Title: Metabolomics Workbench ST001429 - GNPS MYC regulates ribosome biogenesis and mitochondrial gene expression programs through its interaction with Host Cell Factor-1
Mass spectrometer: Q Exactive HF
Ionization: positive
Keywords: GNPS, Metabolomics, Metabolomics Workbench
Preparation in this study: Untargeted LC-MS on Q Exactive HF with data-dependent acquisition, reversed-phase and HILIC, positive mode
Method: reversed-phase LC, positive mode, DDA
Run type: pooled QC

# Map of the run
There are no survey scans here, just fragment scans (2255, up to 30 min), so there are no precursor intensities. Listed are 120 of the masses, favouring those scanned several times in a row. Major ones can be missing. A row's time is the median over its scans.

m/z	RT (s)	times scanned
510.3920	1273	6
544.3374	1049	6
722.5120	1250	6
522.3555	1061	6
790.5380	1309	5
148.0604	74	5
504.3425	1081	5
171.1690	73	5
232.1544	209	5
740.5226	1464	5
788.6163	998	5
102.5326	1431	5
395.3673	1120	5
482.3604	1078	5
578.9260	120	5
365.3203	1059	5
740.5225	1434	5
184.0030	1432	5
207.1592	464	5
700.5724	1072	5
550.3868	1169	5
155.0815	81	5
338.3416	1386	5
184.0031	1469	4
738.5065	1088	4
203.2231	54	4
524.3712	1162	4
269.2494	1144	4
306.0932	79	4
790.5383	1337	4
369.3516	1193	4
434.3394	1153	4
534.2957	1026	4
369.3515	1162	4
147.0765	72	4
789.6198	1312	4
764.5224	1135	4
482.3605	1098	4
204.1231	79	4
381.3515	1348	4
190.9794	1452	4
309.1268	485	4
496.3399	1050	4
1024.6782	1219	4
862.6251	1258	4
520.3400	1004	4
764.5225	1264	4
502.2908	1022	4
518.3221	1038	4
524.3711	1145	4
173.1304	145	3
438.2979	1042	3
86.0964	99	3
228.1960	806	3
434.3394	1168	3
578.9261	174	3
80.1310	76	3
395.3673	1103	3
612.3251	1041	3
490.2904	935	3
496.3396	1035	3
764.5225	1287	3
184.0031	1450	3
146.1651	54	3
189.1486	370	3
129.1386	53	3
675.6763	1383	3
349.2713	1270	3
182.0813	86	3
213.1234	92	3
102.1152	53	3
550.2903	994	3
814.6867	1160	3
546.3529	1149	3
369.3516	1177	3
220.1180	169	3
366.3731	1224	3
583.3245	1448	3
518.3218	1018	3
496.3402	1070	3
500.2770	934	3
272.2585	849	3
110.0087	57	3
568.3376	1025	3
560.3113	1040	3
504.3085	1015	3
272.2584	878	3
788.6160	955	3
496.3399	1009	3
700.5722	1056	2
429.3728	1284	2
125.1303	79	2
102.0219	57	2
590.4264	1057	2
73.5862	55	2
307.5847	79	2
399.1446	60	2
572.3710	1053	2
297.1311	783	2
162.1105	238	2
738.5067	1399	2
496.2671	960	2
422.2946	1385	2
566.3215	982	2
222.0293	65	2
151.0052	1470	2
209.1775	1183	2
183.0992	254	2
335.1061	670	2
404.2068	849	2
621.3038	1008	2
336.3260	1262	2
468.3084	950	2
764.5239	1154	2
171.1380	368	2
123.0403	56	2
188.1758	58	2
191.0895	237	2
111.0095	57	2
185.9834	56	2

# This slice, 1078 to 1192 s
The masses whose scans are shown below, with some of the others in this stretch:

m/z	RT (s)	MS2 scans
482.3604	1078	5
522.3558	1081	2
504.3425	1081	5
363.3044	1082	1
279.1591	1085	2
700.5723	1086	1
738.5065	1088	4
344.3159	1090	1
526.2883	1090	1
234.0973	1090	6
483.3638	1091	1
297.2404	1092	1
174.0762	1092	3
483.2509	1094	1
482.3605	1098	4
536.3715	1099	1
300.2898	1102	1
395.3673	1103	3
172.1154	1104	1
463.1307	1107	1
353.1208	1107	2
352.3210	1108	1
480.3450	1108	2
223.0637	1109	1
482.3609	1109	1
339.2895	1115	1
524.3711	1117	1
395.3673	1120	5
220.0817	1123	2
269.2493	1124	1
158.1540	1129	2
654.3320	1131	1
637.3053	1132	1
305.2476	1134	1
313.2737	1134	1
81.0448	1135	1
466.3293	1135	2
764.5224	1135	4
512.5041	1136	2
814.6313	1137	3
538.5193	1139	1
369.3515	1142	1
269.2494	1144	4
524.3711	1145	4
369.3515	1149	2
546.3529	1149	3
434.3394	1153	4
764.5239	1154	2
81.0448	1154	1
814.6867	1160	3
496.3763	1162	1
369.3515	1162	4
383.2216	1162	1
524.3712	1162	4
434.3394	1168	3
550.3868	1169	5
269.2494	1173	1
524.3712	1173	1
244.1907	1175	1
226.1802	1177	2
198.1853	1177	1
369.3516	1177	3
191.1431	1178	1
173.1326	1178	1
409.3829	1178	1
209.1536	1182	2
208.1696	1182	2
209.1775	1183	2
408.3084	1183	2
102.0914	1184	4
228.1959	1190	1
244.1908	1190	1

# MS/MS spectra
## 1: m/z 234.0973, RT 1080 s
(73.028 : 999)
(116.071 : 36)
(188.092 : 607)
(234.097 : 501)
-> The ion is C9H16NO6+. Estimated probability 0.99. Class: Carboxylic acids and derivatives.
Structure candidates for C9H15NO6 [M+H]+, most likely first:
  2-[bis(2-formyloxyethyl)amino]ethyl formate, O=COCCN(CCOC=O)CCOC=O, p=42%
  3-[bis(2-formyloxyethyl)amino]propanoic acid, O=COCCN(CCOC=O)CCC(=O)O, p=5%
  3-[bis(2-carboxyethyl)amino]propanoic acid, O=C(O)CCN(CCC(=O)O)CCC(=O)O, p=4%
  not listed, p=49%
Peak assignments:
  234.097 C9H16NO6+ precursor
  188.092 C8H14NO4+ (loss of CH2O2)
  73.028 C3H5O2+ (loss of C6H11NO4)

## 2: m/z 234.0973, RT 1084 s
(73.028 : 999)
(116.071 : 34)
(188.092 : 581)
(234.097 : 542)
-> The ion is C9H16NO6+. Estimated probability 0.99. Class: Carboxylic acids and derivatives.
Structure candidates for C9H15NO6 [M+H]+, most likely first:
  2-[bis(2-formyloxyethyl)amino]ethyl formate, O=COCCN(CCOC=O)CCOC=O, p=42%
  3-[bis(2-formyloxyethyl)amino]propanoic acid, O=COCCN(CCOC=O)CCC(=O)O, p=5%
  3-[bis(2-carboxyethyl)amino]propanoic acid, O=C(O)CCN(CCC(=O)O)CCC(=O)O, p=4%
  not listed, p=49%
Peak assignments:
  234.097 C9H16NO6+ precursor
  188.092 C8H14NO4+ (loss of CH2O2)
  73.028 C3H5O2+ (loss of C6H11NO4)

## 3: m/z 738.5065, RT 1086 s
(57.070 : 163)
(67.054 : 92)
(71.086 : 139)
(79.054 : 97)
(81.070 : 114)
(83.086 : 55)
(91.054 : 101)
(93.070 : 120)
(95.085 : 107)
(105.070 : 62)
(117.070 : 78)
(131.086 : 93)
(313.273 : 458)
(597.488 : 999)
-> Level 3: PE 36:5 | C41H72NO8P | [M+H]+. Sum composition; the individual chains are not resolved.
Peak assignments:
  597.488 C39H65O4+ (loss of C2H8NO4P)
  313.273 C19H37O3+
  131.086 C10H11+
  117.070 C9H9+
  105.070 C8H9+
  95.085 C7H11+
  93.070 C7H9+
  91.054 C7H7+
  83.086 C6H11+
  81.070 C6H9+
  79.054 C6H7+
  71.086 C5H11+
  67.054 C5H7+
  57.070 C4H9+

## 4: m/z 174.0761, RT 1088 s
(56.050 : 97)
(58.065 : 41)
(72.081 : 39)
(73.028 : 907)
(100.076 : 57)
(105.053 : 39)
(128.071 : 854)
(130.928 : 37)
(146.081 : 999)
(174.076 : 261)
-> The ion is C7H12NO4+. Estimated probability 0.98.
Peak assignments:
  174.076 C7H12NO4+ precursor
  146.081 C6H12NO3+ (loss of CO)
  128.071 C6H10NO2+ (loss of CH2O2)
  100.076 C5H10NO+ (loss of C2H2O3)
  73.028 C3H5O2+ (loss of C4H7NO2)
  58.065 C3H8N+ (loss of C4H4O4)
  56.050 C3H6N+ (loss of C4H6O4)

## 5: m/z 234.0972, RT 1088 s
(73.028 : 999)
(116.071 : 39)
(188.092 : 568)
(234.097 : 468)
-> The ion is C9H16NO6+. Estimated probability 0.99. Class: Carboxylic acids and derivatives.
Structure candidates for C9H15NO6 [M+H]+, most likely first:
  2-[bis(2-formyloxyethyl)amino]ethyl formate, O=COCCN(CCOC=O)CCOC=O, p=42%
  3-[bis(2-formyloxyethyl)amino]propanoic acid, O=COCCN(CCOC=O)CCC(=O)O, p=5%
  3-[bis(2-carboxyethyl)amino]propanoic acid, O=C(O)CCN(CCC(=O)O)CCC(=O)O, p=4%
  not listed, p=49%
Peak assignments:
  234.097 C9H16NO6+ precursor
  188.092 C8H14NO4+ (loss of CH2O2)
  73.028 C3H5O2+ (loss of C6H11NO4)

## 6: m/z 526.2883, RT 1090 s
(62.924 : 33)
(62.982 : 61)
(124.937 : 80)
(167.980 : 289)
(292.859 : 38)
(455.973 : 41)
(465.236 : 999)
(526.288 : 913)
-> Candidate ion formulas, none certain: C24H50NO5P2S+, score 0.16.

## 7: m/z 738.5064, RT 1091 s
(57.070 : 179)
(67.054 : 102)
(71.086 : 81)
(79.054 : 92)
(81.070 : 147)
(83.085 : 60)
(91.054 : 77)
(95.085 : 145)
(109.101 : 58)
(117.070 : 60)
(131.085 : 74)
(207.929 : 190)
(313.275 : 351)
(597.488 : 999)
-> Level 3: PE 36:5 | C41H72NO8P | [M+H]+. Sum composition; the individual chains are not resolved.
Peak assignments:
  597.488 C39H65O4+ (loss of C2H8NO4P)
  131.085 C10H11+
  117.070 C9H9+
  109.101 C8H13+
  95.085 C7H11+
  91.054 C7H7+
  83.085 C6H11+
  81.070 C6H9+
  79.054 C6H7+
  71.086 C5H11+
  67.054 C5H7+
  57.070 C4H9+

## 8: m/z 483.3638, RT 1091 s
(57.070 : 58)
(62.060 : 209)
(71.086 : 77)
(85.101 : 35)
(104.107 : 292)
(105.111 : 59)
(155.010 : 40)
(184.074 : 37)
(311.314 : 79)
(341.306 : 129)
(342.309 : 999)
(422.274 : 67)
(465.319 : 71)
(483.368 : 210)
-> Ion formula probably C24H53NO6P+. The selected precursor is its M+1 isotope peak.

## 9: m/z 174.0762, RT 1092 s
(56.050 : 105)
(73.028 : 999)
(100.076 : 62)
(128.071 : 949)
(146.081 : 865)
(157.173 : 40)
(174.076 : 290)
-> The ion is C7H12NO4+. Estimated probability 0.98.
Peak assignments:
  174.076 C7H12NO4+ precursor
  146.081 C6H12NO3+ (loss of CO)
  128.071 C6H10NO2+ (loss of CH2O2)
  100.076 C5H10NO+ (loss of C2H2O3)
  73.028 C3H5O2+ (loss of C4H7NO2)
  56.050 C3H6N+ (loss of C4H6O4)

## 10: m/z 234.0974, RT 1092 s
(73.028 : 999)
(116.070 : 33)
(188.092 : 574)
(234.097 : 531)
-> The ion is C9H16NO6+. Estimated probability 0.99. Class: Carboxylic acids and derivatives.
Structure candidates for C9H15NO6 [M+H]+, most likely first:
  2-[bis(2-formyloxyethyl)amino]ethyl formate, O=COCCN(CCOC=O)CCOC=O, p=42%
  3-[bis(2-formyloxyethyl)amino]propanoic acid, O=COCCN(CCOC=O)CCC(=O)O, p=5%
  3-[bis(2-carboxyethyl)amino]propanoic acid, O=C(O)CCN(CCC(=O)O)CCC(=O)O, p=4%
  not listed, p=49%
Peak assignments:
  234.097 C9H16NO6+ precursor
  188.092 C8H14NO4+ (loss of CH2O2)
  73.028 C3H5O2+ (loss of C6H11NO4)

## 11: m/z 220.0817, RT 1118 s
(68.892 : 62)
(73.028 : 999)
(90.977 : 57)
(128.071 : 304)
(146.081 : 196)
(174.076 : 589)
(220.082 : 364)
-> C8H14NO6+; most likely C8H13NO6 as [M+H]+. No structure assigned. Estimated probability 0.94. Class: Carboxylic acids and derivatives.
Peak assignments:
  220.082 C8H14NO6+ precursor
  174.076 C7H12NO4+ (loss of CH2O2)
  146.081 C6H12NO3+ (loss of C2H2O3)
  128.071 C6H10NO2+ (loss of C2H4O4)
  73.028 C3H5O2+ (loss of C5H9NO4)

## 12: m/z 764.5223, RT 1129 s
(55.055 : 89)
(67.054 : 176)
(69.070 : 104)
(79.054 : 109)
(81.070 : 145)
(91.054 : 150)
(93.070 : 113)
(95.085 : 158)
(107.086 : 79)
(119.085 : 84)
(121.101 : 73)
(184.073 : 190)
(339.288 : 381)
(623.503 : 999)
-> The ion is C43H75NO8P+. Estimated probability 1.00. Class: Glycerophospholipids.
Peak assignments:
  623.503 C41H67O4+ (loss of C2H8NO4P)
  184.073 C5H15NO4P+
  121.101 C9H13+
  119.085 C9H11+
  107.086 C8H11+
  95.085 C7H11+
  93.070 C7H9+
  91.054 C7H7+
  81.070 C6H9+
  79.054 C6H7+
  69.070 C5H9+
  67.054 C5H7+
  55.055 C4H7+

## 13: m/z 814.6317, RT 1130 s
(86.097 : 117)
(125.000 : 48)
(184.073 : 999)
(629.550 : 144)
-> PC 38:2, C46H88NO8P, [M+H]+; phosphatidylcholine by its class-specific fragments.
Peak assignments:
  629.550 C41H73O4+
  184.073 C5H15NO4P+
  125.000 C2H6O4P+
  86.097 C5H12N+

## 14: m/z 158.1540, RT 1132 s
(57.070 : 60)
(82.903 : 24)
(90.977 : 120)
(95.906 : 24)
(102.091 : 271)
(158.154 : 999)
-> C9H20NO+; most likely C9H19NO as [M+H]+. No structure assigned. Estimated probability 0.99.
Structure candidates for C9H19NO [M+H]+, most likely first:
  3-methyl-N-(2-methylpropyl)butanamide, CC(C)CNC(=O)CC(C)C, p=4%
  N,N-dibutylformamide, CCCCN(C=O)CCCC, p=4%
  N-(2-methylpropyl)pentanamide, CCCCC(=O)NCC(C)C, p=4%
  not listed, p=88%
Peak assignments:
  158.154 C9H20NO+ precursor
  102.091 C5H12NO+ (loss of C4H8)
  57.070 C4H9+ (loss of C5H11NO)

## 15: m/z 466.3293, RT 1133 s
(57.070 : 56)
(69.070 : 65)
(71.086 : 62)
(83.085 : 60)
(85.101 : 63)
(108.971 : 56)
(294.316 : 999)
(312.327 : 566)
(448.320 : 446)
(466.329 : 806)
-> C23H49NO6P+; most likely C23H48NO6P as [M+H]+. No structure assigned. Estimated probability 0.96. Class: Glycerophospholipids.
Peak assignments:
  466.329 C23H49NO6P+ precursor
  448.320 C23H47NO5P+ (loss of H2O)
  312.327 C20H42NO+ (loss of C3H7O5P)
  294.316 C20H40N+ (loss of C3H9O6P)
  85.101 C6H13+
  83.085 C6H11+
  71.086 C5H11+
  69.070 C5H9+
  57.070 C4H9+

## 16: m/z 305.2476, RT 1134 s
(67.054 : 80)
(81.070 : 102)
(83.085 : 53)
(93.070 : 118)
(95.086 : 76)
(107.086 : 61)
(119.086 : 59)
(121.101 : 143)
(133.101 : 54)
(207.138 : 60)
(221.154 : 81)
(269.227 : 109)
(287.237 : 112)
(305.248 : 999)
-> A weak lead: FA 20:4, C20H32O2, [M+H]+. Estimated probability 0.58.
Peak assignments:
  305.248 C20H33O2+ precursor
  287.237 C20H31O+ (loss of H2O)
  269.227 C20H29+ (loss of 2 H2O)
  221.154 C14H21O2+ (loss of C6H12)
  207.138 C13H19O2+ (loss of C7H14)
  133.101 C10H13+ (loss of C10H20O2)
  121.101 C9H13+ (loss of C11H20O2)
  119.086 C9H11+ (loss of C11H22O2)
  107.086 C8H11+ (loss of C12H22O2)
  95.086 C7H11+
  93.070 C7H9+
  83.085 C6H11+
  81.070 C6H9+
  67.054 C5H7+

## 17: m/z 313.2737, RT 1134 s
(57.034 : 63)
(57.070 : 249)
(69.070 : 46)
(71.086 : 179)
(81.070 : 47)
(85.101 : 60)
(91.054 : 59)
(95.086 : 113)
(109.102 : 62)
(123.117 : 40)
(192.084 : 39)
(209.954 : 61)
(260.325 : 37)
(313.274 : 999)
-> The ion is C19H37O3+. Estimated probability 1.00. Class: Glycerolipids.
Peak assignments:
  313.274 C19H37O3+ precursor
  123.117 C9H15+ (loss of C10H22O3)
  109.102 C8H13+
  95.086 C7H11+
  91.054 C7H7+
  85.101 C6H13+
  81.070 C6H9+
  71.086 C5H11+
  69.070 C5H9+
  57.070 C4H9+
  57.034 C3H5O+

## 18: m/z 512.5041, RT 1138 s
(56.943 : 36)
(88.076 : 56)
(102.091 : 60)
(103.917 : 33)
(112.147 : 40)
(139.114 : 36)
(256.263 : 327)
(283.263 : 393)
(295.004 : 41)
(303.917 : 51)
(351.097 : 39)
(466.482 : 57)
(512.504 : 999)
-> The ion is C32H66NO3+. Estimated probability 0.99.
Peak assignments:
  512.504 C32H66NO3+ precursor
  283.263 C18H35O2+
  256.263 C16H34NO+
  102.091 C5H12NO+
  88.076 C4H10NO+

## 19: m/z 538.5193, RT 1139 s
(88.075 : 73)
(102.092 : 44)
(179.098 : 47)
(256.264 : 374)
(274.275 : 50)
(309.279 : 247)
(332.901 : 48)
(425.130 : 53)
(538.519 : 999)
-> The ion is C34H68NO3+. Estimated probability 0.99.
Structure candidates for C34H67NO3 [M+H]+, most likely first:
  CCCCCCCCC=CCCCCCCCC(=O)OCCN(CCO)CCCCCCCCCCCC (in silico), p=13%
  not listed, p=87%
Peak assignments:
  538.519 C34H68NO3+ precursor
  309.279 C20H37O2+
  274.275 C16H36NO2+
  256.264 C16H34NO+
  102.092 C5H12NO+
  88.075 C4H10NO+

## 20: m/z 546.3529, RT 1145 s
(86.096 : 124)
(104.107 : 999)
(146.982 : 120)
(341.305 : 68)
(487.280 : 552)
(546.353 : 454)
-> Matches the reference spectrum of LPC 18:0: C26H54NO7P, ion [M+Na]+. (lysophosphatidylcholine).
Peak assignments:
  546.353 C26H54NNaO7P+ precursor
  487.280 C23H45NaO7P+ (loss of C3H9N)
  341.305 C21H41O3+
  146.982 C2H5NaO4P+
  104.107 C5H14NO+
  86.096 C5H12N+

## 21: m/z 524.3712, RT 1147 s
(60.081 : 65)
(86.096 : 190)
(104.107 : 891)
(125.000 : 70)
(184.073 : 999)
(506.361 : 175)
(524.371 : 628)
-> Comes out with scan 20, and the two masses fit one molecule, C26H54NO7P, as [M+Na]+ there and [M+H]+ here. Lipid: LPC 18:0 (C26H54NO7P, [M+H]+).
Peak assignments:
  524.371 C26H55NO7P+ precursor
  506.361 C26H53NO6P+ (loss of H2O)
  184.073 C5H15NO4P+
  125.000 C2H6O4P+
  104.107 C5H14NO+
  86.096 C5H12N+
  60.081 C3H10N+

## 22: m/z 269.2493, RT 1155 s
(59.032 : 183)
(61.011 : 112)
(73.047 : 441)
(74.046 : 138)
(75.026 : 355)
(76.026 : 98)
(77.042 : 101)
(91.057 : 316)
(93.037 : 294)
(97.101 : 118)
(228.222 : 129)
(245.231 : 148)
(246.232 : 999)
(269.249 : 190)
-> Small ions: 97.101 C7H13+.

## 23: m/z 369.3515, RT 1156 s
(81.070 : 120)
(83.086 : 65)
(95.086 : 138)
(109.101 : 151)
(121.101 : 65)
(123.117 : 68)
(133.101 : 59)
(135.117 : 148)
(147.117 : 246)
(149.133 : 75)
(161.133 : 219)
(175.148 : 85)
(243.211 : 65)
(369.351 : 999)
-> The ion is C27H45+. Estimated probability 1.00. Class: Steroids and steroid derivatives.
Peak assignments:
  369.351 C27H45+ precursor
  243.211 C18H27+ (loss of C9H18)
  175.148 C13H19+ (loss of C14H26)
  161.133 C12H17+
  149.133 C11H17+
  147.117 C11H15+
  135.117 C10H15+
  133.101 C10H13+
  123.117 C9H15+
  121.101 C9H13+
  109.101 C8H13+
  95.086 C7H11+
  83.086 C6H11+
  81.070 C6H9+

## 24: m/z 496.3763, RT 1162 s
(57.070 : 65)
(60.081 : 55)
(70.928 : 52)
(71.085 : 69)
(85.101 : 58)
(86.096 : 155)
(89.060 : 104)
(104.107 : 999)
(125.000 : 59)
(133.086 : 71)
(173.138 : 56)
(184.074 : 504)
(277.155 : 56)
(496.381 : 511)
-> Candidate ion formulas, none certain: C25H55NO6P+, score 0.85. If right, neutral C25H54NO6P, [M+H]+. Under C25H55NO6P+: fragment formulas: 184.074 C5H15NO4P+, 125.000 C2H6O4P+, 104.107 C5H14NO+, 86.096 C5H12N+, 85.101 C6H13+, 71.085 C5H11+, 60.081 C3H10N+, 57.070 C4H9+.

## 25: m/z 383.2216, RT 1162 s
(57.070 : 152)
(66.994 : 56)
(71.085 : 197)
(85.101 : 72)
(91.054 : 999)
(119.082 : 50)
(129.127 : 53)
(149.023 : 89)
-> The ion is C24H31O4+. Estimated probability 0.99.
Peak assignments:
  149.023 C8H5O3+
  129.127 C8H17O+
  91.054 C7H7+
  85.101 C6H13+
  71.085 C5H11+
  57.070 C4H9+

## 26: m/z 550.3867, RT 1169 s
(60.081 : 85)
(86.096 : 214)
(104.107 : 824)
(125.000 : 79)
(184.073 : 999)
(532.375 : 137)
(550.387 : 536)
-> LPC 20:1, C28H56NO7P, [M+H]+; lysophosphatidylcholine by its class-specific fragments.
Peak assignments:
  550.387 C28H57NO7P+ precursor
  532.375 C28H55NO6P+ (loss of H2O)
  184.073 C5H15NO4P+
  125.000 C2H6O4P+
  104.107 C5H14NO+
  86.096 C5H12N+
  60.081 C3H10N+

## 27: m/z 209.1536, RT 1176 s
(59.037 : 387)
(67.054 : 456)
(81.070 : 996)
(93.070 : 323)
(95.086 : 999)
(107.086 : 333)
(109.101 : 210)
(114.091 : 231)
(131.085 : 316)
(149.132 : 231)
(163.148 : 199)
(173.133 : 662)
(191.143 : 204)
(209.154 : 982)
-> The ion is C13H21O2+. Estimated probability 1.00.
Peak assignments:
  209.154 C13H21O2+ precursor
  191.143 C13H19O+ (loss of H2O)
  173.133 C13H17+ (loss of 2 H2O)
  163.148 C12H19+ (loss of CH2O2)
  149.132 C11H17+ (loss of C2H4O2)
  131.085 C10H11+
  109.101 C8H13+ (loss of C5H8O2)
  107.086 C8H11+ (loss of C5H10O2)
  95.086 C7H11+ (loss of C6H10O2)
  93.070 C7H9+ (loss of C6H12O2)
  81.070 C6H9+ (loss of C7H12O2)
  67.054 C5H7+ (loss of C8H14O2)

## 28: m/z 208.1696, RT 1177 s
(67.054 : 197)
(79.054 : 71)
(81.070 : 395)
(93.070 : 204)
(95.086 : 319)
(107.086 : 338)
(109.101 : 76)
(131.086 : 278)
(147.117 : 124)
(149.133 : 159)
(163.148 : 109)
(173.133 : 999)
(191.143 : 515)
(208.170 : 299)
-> The ion is C13H22NO+. Estimated probability 0.99.
Peak assignments:
  208.170 C13H22NO+ precursor
  191.143 C13H19O+ (loss of NH3)
  173.133 C13H17+ (loss of H2O + NH3)
  163.148 C12H19+ (loss of CH3NO)
  149.133 C11H17+ (loss of C2H5NO)
  147.117 C11H15+ (loss of C2H7NO)
  131.086 C10H11+
  109.101 C8H13+ (loss of C5H9NO)
  107.086 C8H11+ (loss of C5H11NO)
  95.086 C7H11+ (loss of C6H11NO)
  93.070 C7H9+ (loss of C6H13NO)
  81.070 C6H9+ (loss of C7H13NO)
  79.054 C6H7+ (loss of C7H15NO)
  67.054 C5H7+ (loss of C8H15NO)

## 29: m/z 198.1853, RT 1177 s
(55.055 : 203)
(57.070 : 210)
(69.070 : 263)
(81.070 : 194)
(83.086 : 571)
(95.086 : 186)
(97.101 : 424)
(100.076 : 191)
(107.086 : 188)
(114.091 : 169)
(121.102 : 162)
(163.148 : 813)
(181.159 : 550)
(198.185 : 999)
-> The ion is C12H24NO+. May be an in-source fragment. Estimated probability 1.00.
Peak assignments:
  198.185 C12H24NO+ precursor
  181.159 C12H21O+ (loss of NH3)
  163.148 C12H19+ (loss of H2O + NH3)
  121.102 C9H13+
  114.091 C6H12NO+ (loss of C6H12)
  107.086 C8H11+
  100.076 C5H10NO+ (loss of C7H14)
  97.101 C7H13+ (loss of C5H11NO)
  95.086 C7H11+ (loss of C5H13NO)
  83.086 C6H11+ (loss of C6H13NO)
  81.070 C6H9+ (loss of C6H15NO)
  69.070 C5H9+ (loss of C7H15NO)
  57.070 C4H9+ (loss of C8H15NO)
  55.055 C4H7+ (loss of C8H17NO)

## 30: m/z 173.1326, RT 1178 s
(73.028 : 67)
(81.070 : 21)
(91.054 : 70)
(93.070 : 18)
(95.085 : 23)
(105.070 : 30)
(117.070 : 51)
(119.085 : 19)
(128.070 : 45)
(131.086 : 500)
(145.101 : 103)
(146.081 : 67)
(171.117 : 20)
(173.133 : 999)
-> The ion is C13H17+. Estimated probability 0.99.
Peak assignments:
  173.133 C13H17+ precursor
  145.101 C11H13+ (loss of C2H4)
  131.086 C10H11+ (loss of C3H6)
  117.070 C9H9+ (loss of C4H8)
  105.070 C8H9+ (loss of C5H8)
  95.085 C7H11+ (loss of C6H6)
  91.054 C7H7+ (loss of C6H10)
  81.070 C6H9+ (loss of C7H8)

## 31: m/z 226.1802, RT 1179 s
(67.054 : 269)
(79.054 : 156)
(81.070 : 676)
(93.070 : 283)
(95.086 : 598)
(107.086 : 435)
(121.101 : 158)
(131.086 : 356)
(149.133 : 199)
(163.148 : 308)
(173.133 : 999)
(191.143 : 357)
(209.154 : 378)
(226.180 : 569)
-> The ion is C13H24NO2+. Estimated probability 1.00.
Peak assignments:
  226.180 C13H24NO2+ precursor
  209.154 C13H21O2+ (loss of NH3)
  191.143 C13H19O+ (loss of H2O + NH3)
  173.133 C13H17+ (loss of 2 H2O + NH3)
  163.148 C12H19+ (loss of CH5NO2)
  149.133 C11H17+ (loss of C2H7NO2)
  131.086 C10H11+
  121.101 C9H13+ (loss of C4H11NO2)
  107.086 C8H11+ (loss of C5H13NO2)
  95.086 C7H11+ (loss of C6H13NO2)
  93.070 C7H9+ (loss of C6H15NO2)
  81.070 C6H9+ (loss of C7H15NO2)
  79.054 C6H7+ (loss of C7H17NO2)
  67.054 C5H7+ (loss of C8H17NO2)

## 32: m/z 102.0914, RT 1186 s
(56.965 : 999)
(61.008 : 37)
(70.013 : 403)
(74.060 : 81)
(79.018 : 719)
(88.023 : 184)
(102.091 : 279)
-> Ion formula probably C5H12NO+. The call may need more than this one scan. Much of the strong signal is not assigned to this ion.

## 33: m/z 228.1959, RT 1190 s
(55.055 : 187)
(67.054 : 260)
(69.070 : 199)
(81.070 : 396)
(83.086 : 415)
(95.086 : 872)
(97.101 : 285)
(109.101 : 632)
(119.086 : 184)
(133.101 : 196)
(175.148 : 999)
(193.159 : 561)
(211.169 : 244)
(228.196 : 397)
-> The ion is C13H26NO2+. Estimated probability 1.00. Class: Fatty Acyls.
Peak assignments:
  228.196 C13H26NO2+ precursor
  211.169 C13H23O2+ (loss of NH3)
  193.159 C13H21O+ (loss of H2O + NH3)
  175.148 C13H19+ (loss of 2 H2O + NH3)
  133.101 C10H13+
  119.086 C9H11+
  109.101 C8H13+ (loss of C5H13NO2)
  97.101 C7H13+ (loss of C6H13NO2)
  95.086 C7H11+ (loss of C6H15NO2)
  83.086 C6H11+ (loss of C7H15NO2)
  81.070 C6H9+ (loss of C7H17NO2)
  69.070 C5H9+ (loss of C8H17NO2)
  67.054 C5H7+ (loss of C8H19NO2)
  55.055 C4H7+ (loss of C9H19NO2)

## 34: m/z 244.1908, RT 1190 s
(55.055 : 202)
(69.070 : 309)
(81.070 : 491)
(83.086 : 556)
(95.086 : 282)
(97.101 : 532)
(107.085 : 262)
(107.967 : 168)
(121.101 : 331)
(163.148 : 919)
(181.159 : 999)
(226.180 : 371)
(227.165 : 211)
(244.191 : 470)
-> C13H26NO3+; most likely C13H25NO3 as [M+H]+. No structure assigned. Estimated probability 0.93. Class: Fatty Acyls.
Structure candidates for C13H25NO3 [M+H]+, most likely first:
  13-amino-13-oxotridecanoic acid, NC(=O)CCCCCCCCCCCC(=O)O (in silico), p=13%
  not listed, p=87%
Peak assignments:
  244.191 C13H26NO3+ precursor
  227.165 C13H23O3+ (loss of NH3)
  226.180 C13H24NO2+ (loss of H2O)
  181.159 C12H21O+ (loss of CH5NO2)
  163.148 C12H19+
  121.101 C9H13+
  107.085 C8H11+
  97.101 C7H13+ (loss of C6H13NO3)
  95.086 C7H11+ (loss of C6H15NO3)
  83.086 C6H11+ (loss of C7H15NO3)
  81.070 C6H9+ (loss of C7H17NO3)
  69.070 C5H9+ (loss of C8H17NO3)
  55.055 C4H7+ (loss of C9H19NO3)

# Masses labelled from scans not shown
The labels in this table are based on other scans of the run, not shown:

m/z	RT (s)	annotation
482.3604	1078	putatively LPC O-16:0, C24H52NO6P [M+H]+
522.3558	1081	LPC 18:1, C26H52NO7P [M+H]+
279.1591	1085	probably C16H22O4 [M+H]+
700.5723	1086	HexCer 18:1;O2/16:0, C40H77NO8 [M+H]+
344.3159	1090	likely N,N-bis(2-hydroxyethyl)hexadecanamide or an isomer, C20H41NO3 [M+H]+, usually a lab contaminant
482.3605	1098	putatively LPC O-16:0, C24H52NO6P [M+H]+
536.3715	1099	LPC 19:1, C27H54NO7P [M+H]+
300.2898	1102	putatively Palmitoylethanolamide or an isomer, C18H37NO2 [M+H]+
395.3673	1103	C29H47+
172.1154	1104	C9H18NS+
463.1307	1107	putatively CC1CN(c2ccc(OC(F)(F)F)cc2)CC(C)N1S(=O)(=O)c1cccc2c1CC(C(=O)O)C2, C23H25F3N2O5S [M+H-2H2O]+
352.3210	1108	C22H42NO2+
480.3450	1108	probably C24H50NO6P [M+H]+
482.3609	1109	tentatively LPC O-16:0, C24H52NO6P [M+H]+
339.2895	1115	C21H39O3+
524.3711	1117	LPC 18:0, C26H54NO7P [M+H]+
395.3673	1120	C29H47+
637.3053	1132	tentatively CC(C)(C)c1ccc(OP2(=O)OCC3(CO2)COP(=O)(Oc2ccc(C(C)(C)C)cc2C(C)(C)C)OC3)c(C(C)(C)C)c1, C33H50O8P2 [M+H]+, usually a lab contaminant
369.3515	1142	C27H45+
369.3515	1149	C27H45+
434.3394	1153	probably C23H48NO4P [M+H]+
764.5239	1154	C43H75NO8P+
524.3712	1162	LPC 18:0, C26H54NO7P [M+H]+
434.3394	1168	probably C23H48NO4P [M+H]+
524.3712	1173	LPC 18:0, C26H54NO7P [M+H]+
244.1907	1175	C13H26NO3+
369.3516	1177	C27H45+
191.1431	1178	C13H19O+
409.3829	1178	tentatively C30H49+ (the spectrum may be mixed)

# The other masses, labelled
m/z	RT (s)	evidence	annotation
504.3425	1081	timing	probably [M+Na]+ of the molecule that gives 482.3604 (putatively LPC O-16:0)
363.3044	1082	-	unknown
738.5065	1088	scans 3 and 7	PE 36:5, C41H72NO8P [M+H]+
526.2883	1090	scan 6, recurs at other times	unknown (perhaps background, or a peak's tail)
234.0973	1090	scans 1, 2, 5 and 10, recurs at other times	C9H16NO6+ (perhaps background, or a peak's tail)
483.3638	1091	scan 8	perhaps an isotope peak of C24H53NO6P+
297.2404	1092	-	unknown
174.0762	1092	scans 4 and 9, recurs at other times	C7H12NO4+ (perhaps background, or a peak's tail)
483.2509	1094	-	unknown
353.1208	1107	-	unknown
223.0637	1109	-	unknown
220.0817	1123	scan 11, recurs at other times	probably C8H13NO6 [M+H]+ (perhaps background, or a peak's tail)
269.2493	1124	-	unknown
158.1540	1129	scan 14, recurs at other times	probably C9H19NO [M+H]+ (perhaps background, or a peak's tail)
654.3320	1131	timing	probably [M+NH4]+ of the molecule that gives 637.3053 (C33H50O8P2), usually a lab contaminant
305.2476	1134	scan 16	tentatively FA 20:4, C20H32O2 [M+H]+
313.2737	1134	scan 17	C19H37O3+
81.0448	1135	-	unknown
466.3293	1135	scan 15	probably C23H48NO6P [M+H]+
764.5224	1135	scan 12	C43H75NO8P+
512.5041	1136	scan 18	C32H66NO3+
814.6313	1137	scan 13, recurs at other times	PC 38:2, C46H88NO8P [M+H]+ (perhaps background, or a peak's tail)
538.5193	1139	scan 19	C34H68NO3+
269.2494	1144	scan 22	unknown
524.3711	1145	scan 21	LPC 18:0, C26H54NO7P [M+H]+
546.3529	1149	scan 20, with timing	probably [M+Na]+ of the molecule that gives 524.3711 (LPC 18:0)
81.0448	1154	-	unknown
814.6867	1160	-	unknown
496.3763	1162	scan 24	unknown
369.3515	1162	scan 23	C27H45+
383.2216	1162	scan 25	C24H31O4+
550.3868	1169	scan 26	LPC 20:1, C28H56NO7P [M+H]+
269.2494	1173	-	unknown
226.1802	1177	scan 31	C13H24NO2+
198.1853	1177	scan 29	C12H24NO+
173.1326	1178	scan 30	C13H17+
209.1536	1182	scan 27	C13H21O2+
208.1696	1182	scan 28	C13H22NO+
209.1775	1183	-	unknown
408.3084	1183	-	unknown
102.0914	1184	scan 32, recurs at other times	tentatively C5H12NO+ (the spectrum may be mixed) (perhaps background, or a peak's tail)
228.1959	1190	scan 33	C13H26NO2+
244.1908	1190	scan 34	probably C13H25NO3 [M+H]+

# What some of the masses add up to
- At 1078 s, 2 masses probably come from one molecule, putatively LPC O-16:0 (C24H52NO6P): 482.3604 [M+H]+ and 504.3425 [M+Na]+.
- At 1132 s, 2 masses probably come from one molecule, tentatively CC(C)(C)c1ccc(OP2(=O)OCC3(CO2)COP(=O)(Oc2ccc(C(C)(C)C)cc2C(C)(C)C)OC3)c(C(C)(C)C)c1 (C33H50O8P2), usually a lab contaminant: 637.3053 [M+H]+ and 654.3320 [M+NH4]+.
- At 1145 s, 2 masses probably come from one molecule, LPC 18:0 (C26H54NO7P): 524.3711 [M+H]+ and 546.3529 [M+Na]+.